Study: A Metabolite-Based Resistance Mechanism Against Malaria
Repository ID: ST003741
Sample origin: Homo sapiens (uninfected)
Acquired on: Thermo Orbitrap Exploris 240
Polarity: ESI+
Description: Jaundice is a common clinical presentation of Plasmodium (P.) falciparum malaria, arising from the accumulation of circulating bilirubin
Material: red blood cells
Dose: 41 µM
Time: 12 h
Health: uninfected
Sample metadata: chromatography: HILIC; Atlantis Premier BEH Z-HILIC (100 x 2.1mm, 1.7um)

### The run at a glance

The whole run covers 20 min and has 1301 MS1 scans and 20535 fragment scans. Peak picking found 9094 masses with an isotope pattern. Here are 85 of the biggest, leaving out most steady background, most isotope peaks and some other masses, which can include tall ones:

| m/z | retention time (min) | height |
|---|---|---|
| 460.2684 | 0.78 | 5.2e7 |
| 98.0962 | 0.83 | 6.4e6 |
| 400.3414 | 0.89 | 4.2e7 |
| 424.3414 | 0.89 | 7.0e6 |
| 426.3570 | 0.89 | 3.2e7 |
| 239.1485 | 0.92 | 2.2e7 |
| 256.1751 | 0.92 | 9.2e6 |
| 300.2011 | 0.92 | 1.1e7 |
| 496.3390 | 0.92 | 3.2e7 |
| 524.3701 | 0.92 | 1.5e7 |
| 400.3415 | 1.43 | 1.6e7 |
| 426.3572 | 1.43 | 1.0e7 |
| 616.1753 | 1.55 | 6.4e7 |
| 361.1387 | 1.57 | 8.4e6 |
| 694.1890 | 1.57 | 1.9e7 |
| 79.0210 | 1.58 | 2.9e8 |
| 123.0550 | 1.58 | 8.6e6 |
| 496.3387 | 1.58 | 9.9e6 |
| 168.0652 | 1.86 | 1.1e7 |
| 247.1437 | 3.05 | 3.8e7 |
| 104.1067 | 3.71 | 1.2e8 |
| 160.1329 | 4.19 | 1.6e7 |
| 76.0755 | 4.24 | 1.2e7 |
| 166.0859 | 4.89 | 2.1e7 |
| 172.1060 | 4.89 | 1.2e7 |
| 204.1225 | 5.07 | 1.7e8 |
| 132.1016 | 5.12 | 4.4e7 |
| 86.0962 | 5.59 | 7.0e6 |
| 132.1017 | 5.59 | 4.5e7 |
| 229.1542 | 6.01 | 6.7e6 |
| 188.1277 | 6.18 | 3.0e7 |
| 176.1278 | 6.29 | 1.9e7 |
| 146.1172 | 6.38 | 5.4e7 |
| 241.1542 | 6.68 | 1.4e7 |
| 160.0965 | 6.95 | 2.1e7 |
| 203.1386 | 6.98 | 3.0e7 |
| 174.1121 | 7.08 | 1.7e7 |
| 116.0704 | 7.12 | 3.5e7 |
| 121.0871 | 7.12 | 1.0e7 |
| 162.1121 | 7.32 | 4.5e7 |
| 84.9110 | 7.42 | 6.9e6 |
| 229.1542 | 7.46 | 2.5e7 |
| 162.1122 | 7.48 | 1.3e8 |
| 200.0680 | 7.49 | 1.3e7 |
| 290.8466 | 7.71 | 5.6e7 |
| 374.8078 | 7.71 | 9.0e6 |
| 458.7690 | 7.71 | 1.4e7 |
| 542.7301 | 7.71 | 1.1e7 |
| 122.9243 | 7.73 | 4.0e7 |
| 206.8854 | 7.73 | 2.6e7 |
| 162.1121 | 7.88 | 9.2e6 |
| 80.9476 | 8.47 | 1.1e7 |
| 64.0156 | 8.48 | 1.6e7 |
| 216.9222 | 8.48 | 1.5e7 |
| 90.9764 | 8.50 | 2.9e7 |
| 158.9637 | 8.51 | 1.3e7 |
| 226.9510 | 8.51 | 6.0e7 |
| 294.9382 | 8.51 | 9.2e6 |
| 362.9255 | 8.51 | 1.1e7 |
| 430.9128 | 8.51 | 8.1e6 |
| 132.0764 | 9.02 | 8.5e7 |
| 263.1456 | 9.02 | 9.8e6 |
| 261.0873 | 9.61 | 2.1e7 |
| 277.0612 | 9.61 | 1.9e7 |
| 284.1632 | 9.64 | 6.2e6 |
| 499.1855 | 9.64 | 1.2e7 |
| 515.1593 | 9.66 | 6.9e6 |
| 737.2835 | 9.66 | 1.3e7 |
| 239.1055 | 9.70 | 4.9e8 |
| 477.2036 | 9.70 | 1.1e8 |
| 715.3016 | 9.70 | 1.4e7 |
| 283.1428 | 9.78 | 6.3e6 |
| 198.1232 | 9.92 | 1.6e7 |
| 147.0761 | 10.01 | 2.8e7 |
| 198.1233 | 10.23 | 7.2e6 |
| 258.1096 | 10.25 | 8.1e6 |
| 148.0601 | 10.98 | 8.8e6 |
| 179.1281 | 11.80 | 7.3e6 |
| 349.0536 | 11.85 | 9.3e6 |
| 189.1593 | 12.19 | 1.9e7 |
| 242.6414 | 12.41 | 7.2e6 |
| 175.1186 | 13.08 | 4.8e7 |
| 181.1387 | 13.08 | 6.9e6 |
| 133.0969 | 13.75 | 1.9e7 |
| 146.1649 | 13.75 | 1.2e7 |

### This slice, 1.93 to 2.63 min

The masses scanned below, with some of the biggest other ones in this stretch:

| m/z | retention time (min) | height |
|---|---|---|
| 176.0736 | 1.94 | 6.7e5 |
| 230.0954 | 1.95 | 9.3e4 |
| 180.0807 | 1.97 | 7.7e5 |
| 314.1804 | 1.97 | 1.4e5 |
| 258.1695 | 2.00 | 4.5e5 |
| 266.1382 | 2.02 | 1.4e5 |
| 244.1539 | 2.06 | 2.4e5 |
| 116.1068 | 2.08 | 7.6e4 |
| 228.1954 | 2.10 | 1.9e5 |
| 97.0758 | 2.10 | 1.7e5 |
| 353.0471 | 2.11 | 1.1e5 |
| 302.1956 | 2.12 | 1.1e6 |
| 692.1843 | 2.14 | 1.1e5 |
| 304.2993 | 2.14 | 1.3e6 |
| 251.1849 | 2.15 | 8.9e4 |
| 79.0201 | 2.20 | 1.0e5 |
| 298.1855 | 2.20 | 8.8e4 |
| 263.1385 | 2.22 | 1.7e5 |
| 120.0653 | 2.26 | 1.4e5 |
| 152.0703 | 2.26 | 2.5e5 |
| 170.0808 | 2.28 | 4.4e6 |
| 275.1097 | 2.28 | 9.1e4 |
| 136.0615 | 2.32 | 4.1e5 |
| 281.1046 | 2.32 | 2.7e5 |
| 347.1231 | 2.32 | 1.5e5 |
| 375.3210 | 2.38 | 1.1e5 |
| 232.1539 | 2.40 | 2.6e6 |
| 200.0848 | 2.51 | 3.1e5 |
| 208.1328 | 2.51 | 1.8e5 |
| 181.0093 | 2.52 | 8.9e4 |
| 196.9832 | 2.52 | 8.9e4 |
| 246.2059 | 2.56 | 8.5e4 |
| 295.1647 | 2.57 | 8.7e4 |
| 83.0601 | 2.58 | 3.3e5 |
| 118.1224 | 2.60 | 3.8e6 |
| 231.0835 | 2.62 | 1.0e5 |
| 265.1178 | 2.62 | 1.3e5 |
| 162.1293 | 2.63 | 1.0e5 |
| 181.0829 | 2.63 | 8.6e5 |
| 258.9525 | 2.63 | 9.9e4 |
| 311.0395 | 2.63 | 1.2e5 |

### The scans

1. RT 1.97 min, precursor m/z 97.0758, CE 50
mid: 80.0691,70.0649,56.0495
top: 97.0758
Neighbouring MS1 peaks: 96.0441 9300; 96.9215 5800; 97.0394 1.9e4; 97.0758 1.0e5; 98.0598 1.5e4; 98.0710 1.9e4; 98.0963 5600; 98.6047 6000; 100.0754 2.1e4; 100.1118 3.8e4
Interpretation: Composition C5H9N2+; not identified further. Estimated probability 0.99.
Assigned peaks:
- m/z 97.0758 C5H9N2+ precursor
- m/z 70.0649 C4H8N+ (HCN lost)
- m/z 56.0495 C3H6N+ (C2H3N lost)

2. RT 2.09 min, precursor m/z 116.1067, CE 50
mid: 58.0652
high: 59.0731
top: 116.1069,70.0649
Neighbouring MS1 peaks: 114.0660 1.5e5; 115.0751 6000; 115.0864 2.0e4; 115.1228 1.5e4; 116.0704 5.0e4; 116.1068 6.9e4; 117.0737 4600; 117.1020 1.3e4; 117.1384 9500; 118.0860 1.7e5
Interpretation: Composition C6H14NO+; not identified further. Estimated probability 1.00.
Assigned peaks:
- m/z 116.1069 C6H14NO+ precursor
- m/z 70.0649 C4H8N+ (C2H6O lost)
- m/z 58.0652 C3H8N+ (C3H6O lost)
Candidates for C6H14NO [M]+, with the chance of each:
- Acetonyltrimethylammonium, CC(=O)C[N+](C)(C)C 34%
- something else 66%

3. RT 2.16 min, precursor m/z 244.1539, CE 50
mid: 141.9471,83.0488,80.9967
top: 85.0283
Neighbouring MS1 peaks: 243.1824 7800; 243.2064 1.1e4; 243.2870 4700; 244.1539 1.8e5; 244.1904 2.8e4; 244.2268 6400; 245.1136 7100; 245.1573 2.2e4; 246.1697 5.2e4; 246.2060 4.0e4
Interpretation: Composition C12H22NO4+; not identified further. Estimated probability 0.99.
Assigned peaks:
- m/z 85.0283 C4H5O2+
- m/z 83.0488 C5H7O+
- m/z 80.9967 C4HO2+

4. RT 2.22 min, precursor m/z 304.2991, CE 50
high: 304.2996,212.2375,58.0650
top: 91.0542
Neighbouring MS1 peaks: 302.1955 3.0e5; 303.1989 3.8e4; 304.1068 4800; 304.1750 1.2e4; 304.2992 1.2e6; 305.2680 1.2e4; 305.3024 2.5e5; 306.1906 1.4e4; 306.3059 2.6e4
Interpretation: Composition C21H38N+; not identified further. Estimated probability 1.00. Class: Benzene and substituted derivatives.
Assigned peaks:
- m/z 304.2996 C21H38N+ precursor
- m/z 212.2375 C14H30N+ (C7H8 lost)
- m/z 91.0542 C7H7+
- m/z 58.0650 C3H8N+

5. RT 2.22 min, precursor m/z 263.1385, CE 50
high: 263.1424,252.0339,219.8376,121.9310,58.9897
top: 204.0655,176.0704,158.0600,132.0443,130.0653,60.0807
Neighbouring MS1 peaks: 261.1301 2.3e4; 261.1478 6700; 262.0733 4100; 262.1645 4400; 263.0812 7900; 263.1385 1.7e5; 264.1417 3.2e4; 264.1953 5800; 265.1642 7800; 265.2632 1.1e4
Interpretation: Composition C14H19N2O3+; not identified further. Estimated probability 1.00.
Assigned peaks:
- m/z 204.0655 C11H10NO3+ (C3H9N lost)
- m/z 176.0704 C10H10NO2+ (C4H9NO lost)
- m/z 158.0600 C10H8NO+
- m/z 132.0443 C8H6NO+
- m/z 130.0653 C9H8N+
- m/z 60.0807 C3H10N+

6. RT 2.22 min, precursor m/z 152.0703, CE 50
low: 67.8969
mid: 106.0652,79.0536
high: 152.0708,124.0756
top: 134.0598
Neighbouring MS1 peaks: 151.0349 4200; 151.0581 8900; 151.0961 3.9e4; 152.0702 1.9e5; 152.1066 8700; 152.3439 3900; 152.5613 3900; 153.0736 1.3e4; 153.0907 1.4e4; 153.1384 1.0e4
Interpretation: Composition C8H10NO2+; not identified further. Estimated probability 1.00.
Assigned peaks:
- m/z 152.0708 C8H10NO2+ precursor
- m/z 134.0598 C8H8NO+ (H2O lost)
- m/z 124.0756 C7H10NO+ (CO lost)
- m/z 106.0652 C7H8N+ (CH2O2 lost)
- m/z 79.0536 C6H7+ (C2H3NO2 lost)

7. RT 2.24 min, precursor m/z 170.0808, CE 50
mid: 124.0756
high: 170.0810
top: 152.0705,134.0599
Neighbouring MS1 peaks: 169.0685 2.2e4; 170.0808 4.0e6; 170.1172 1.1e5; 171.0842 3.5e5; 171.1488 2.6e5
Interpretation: Neutral formula C8H11NO3 ([M+H]+); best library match pyridoxine, SMILES Cc1ncc(CO)c(CO)c1O. Class: Pyridines and derivatives.
Assigned peaks:
- m/z 170.0810 C8H12NO3+ precursor
- m/z 152.0705 C8H10NO2+ (H2O lost)
- m/z 134.0599 C8H8NO+ (2 H2O lost)
- m/z 124.0756 C7H10NO+ (CH2O2 lost)

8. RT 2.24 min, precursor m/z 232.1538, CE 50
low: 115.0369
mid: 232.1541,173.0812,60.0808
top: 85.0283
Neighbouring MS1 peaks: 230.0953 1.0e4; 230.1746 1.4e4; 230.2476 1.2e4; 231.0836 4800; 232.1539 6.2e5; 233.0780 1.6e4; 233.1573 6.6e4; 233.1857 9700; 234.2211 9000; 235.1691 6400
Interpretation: Composition C11H22NO4+; not identified further. Estimated probability 1.00.
Assigned peaks:
- m/z 232.1541 C11H22NO4+ precursor
- m/z 173.0812 C8H13O4+ (C3H9N lost)
- m/z 85.0283 C4H5O2+
- m/z 60.0808 C3H10N+

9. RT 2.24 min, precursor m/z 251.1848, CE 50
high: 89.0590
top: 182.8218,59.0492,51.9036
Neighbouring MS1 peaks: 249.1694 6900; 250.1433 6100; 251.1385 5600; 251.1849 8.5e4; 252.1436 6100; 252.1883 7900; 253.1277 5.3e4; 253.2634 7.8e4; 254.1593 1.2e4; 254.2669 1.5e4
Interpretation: Composition C12H27O5+; not identified further. Estimated probability 0.95.
Assigned peaks:
- m/z 89.0590 C4H9O2+
- m/z 59.0492 C3H7O+
Candidates for C12H26O5 [M+H]+, with the chance of each:
- Tetrapropylene glycol, CC(O)COC(C)COC(C)COC(C)CO 15%
- something else 85%

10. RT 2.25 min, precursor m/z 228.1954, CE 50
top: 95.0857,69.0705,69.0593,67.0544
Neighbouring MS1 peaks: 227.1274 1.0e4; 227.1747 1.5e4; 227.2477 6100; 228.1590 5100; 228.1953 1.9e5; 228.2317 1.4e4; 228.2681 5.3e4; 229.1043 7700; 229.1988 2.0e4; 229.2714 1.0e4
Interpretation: Composition C13H26NO2+; not identified further. Estimated probability 1.00.
Assigned peaks:
- m/z 95.0857 C7H11+
- m/z 69.0705 C5H9+
- m/z 67.0544 C5H7+

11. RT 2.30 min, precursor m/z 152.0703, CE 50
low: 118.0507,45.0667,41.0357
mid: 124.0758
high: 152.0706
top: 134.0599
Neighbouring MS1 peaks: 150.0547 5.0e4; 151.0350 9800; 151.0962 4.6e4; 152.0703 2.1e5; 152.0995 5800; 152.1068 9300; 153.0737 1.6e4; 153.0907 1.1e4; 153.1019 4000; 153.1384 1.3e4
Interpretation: Elutes with scan 7, and the two masses fit one molecule, C8H11NO3, as [M+H]+ there and [M+H-H2O]+ here. The ion is then C8H10NO2+.
Assigned peaks:
- m/z 152.0706 C8H10NO2+ precursor
- m/z 134.0599 C8H8NO+ (H2O lost)
- m/z 124.0758 C7H10NO+ (CO lost)

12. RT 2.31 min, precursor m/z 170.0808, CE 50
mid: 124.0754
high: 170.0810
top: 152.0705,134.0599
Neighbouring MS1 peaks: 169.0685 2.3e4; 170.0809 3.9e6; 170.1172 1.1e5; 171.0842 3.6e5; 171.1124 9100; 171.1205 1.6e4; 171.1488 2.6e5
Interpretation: Level 2: pyridoxine | C8H11NO3 | [M+H]+ | Cc1ncc(CO)c(CO)c1O A positional isomer or stereoisomer could give the same spectrum. Belongs to Organoheterocyclic compounds > Pyridines and derivatives.
Assigned peaks:
- m/z 170.0810 C8H12NO3+ precursor
- m/z 152.0705 C8H10NO2+ (H2O lost)
- m/z 134.0599 C8H8NO+ (2 H2O lost)
- m/z 124.0754 C7H10NO+ (CH2O2 lost)

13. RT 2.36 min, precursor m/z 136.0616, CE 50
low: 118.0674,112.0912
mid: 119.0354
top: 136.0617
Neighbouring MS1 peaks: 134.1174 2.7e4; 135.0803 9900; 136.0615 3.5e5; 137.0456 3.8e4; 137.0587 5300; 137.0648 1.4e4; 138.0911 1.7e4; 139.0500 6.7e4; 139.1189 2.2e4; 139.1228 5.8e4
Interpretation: Composition C5H6N5+; not identified further. Estimated probability 1.00.
Assigned peaks:
- m/z 136.0617 C5H6N5+ precursor
- m/z 119.0354 C5H3N4+ (NH3 lost)

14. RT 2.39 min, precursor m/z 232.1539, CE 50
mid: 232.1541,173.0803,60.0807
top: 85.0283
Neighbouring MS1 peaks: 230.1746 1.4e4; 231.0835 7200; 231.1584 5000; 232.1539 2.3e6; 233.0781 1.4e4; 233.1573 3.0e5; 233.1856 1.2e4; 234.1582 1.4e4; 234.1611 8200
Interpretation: acylcarnitine; CAR 4:0; C11H21NO4; [M+H]+. The spectrum gives chain length, not branching or attachment site.
Assigned peaks:
- m/z 232.1541 C11H22NO4+ precursor
- m/z 173.0803 C8H13O4+ (C3H9N lost)
- m/z 85.0283 C4H5O2+
- m/z 60.0807 C3H10N+

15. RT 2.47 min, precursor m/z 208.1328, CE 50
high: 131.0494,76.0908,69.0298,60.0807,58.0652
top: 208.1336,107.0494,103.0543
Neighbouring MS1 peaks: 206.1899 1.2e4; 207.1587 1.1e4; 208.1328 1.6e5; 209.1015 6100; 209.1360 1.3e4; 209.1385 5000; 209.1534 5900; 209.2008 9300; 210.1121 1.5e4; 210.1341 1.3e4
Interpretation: Composition C12H18NO2+; not identified further. Estimated probability 1.00.
Assigned peaks:
- m/z 208.1336 C12H18NO2+ precursor
- m/z 131.0494 C9H7O+
- m/z 107.0494 C7H7O+
- m/z 103.0543 C8H7+
- m/z 60.0807 C3H10N+
- m/z 58.0652 C3H8N+

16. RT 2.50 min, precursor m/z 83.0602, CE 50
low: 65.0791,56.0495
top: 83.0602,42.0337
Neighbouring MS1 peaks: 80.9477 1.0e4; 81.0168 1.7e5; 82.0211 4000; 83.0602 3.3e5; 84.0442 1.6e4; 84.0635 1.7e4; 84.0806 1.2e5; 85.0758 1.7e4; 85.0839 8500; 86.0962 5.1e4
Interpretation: Composition C4H7N2+; not identified further. Estimated probability 0.98.
Assigned peaks:
- m/z 83.0602 C4H7N2+ precursor
- m/z 42.0337 C2H4N+ (C2H3N lost)

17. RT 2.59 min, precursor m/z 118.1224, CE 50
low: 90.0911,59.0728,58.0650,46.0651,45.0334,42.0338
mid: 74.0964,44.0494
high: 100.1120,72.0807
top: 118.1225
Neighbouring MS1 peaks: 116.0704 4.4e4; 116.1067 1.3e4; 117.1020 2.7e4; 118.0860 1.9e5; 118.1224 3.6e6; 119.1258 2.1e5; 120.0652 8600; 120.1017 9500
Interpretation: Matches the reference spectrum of N,N-Diethylethanolamine. Formula C6H15NO, ion [M+H]+, structure CCN(CC)CCO. (Organic nitrogen compounds > Organonitrogen compounds).
Assigned peaks:
- m/z 118.1225 C6H16NO+ precursor
- m/z 100.1120 C6H14N+ (H2O lost)
- m/z 74.0964 C4H12N+ (C2H4O lost)
- m/z 72.0807 C4H10N+ (C2H6O lost)
- m/z 45.0334 C2H5O+ (C4H11N lost)
- m/z 44.0494 C2H6N+ (C4H10O lost)

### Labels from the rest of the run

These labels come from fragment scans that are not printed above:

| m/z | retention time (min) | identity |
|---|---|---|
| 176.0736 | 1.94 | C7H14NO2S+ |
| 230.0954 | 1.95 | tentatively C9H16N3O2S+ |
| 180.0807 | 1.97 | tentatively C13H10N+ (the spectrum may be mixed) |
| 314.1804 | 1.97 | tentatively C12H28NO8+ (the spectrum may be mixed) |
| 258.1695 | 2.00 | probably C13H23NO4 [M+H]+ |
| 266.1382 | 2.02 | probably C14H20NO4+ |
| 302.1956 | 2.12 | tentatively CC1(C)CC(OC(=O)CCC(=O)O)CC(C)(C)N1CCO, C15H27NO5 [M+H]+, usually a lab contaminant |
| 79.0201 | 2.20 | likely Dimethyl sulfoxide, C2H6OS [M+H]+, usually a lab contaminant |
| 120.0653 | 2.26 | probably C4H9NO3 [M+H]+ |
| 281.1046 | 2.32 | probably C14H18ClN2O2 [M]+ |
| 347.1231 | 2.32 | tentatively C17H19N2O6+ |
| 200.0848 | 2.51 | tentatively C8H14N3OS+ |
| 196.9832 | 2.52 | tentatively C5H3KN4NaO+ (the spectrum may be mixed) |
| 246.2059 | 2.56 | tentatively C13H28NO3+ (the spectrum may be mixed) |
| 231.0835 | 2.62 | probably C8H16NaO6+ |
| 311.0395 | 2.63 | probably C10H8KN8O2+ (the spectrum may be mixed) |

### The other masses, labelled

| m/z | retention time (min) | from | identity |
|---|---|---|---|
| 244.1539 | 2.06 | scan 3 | C12H22NO4+ |
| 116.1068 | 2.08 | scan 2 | C6H14NO+ |
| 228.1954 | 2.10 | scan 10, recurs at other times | C13H26NO2+ (perhaps background, or a peak's tail) |
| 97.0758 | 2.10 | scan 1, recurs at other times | C5H9N2+ (perhaps background, or a peak's tail) |
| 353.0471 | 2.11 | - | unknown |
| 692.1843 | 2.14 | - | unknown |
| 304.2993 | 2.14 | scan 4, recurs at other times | C21H38N+ (perhaps background, or a peak's tail) |
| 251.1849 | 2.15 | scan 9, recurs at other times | C12H27O5+ (perhaps background, or a peak's tail) |
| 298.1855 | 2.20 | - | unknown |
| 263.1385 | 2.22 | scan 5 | C14H19N2O3+ |
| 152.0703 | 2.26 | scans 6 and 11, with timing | probably [M+H-H2O]+ of the molecule that gives 170.0808 (putatively pyridoxine) |
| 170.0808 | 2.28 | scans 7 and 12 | putatively pyridoxine, C8H11NO3 [M+H]+ |
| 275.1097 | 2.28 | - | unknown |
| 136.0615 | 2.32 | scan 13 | C5H6N5+ |
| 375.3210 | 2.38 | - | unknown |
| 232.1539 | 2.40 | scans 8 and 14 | CAR 4:0, C11H21NO4 [M+H]+ |
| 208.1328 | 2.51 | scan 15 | C12H18NO2+ |
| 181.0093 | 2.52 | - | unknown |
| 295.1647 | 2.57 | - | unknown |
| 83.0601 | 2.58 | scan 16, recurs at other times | C4H7N2+ (perhaps background, or a peak's tail) |
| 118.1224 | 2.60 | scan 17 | putatively N,N-Diethylethanolamine, C6H15NO [M+H]+, usually a lab contaminant |
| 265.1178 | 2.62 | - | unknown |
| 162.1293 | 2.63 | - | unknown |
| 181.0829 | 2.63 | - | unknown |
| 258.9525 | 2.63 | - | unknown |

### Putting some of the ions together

- At 2.28 min, 2 masses probably come from one molecule, putatively pyridoxine (C8H11NO3): 170.0808 [M+H]+ and 152.0703 [M+H-H2O]+.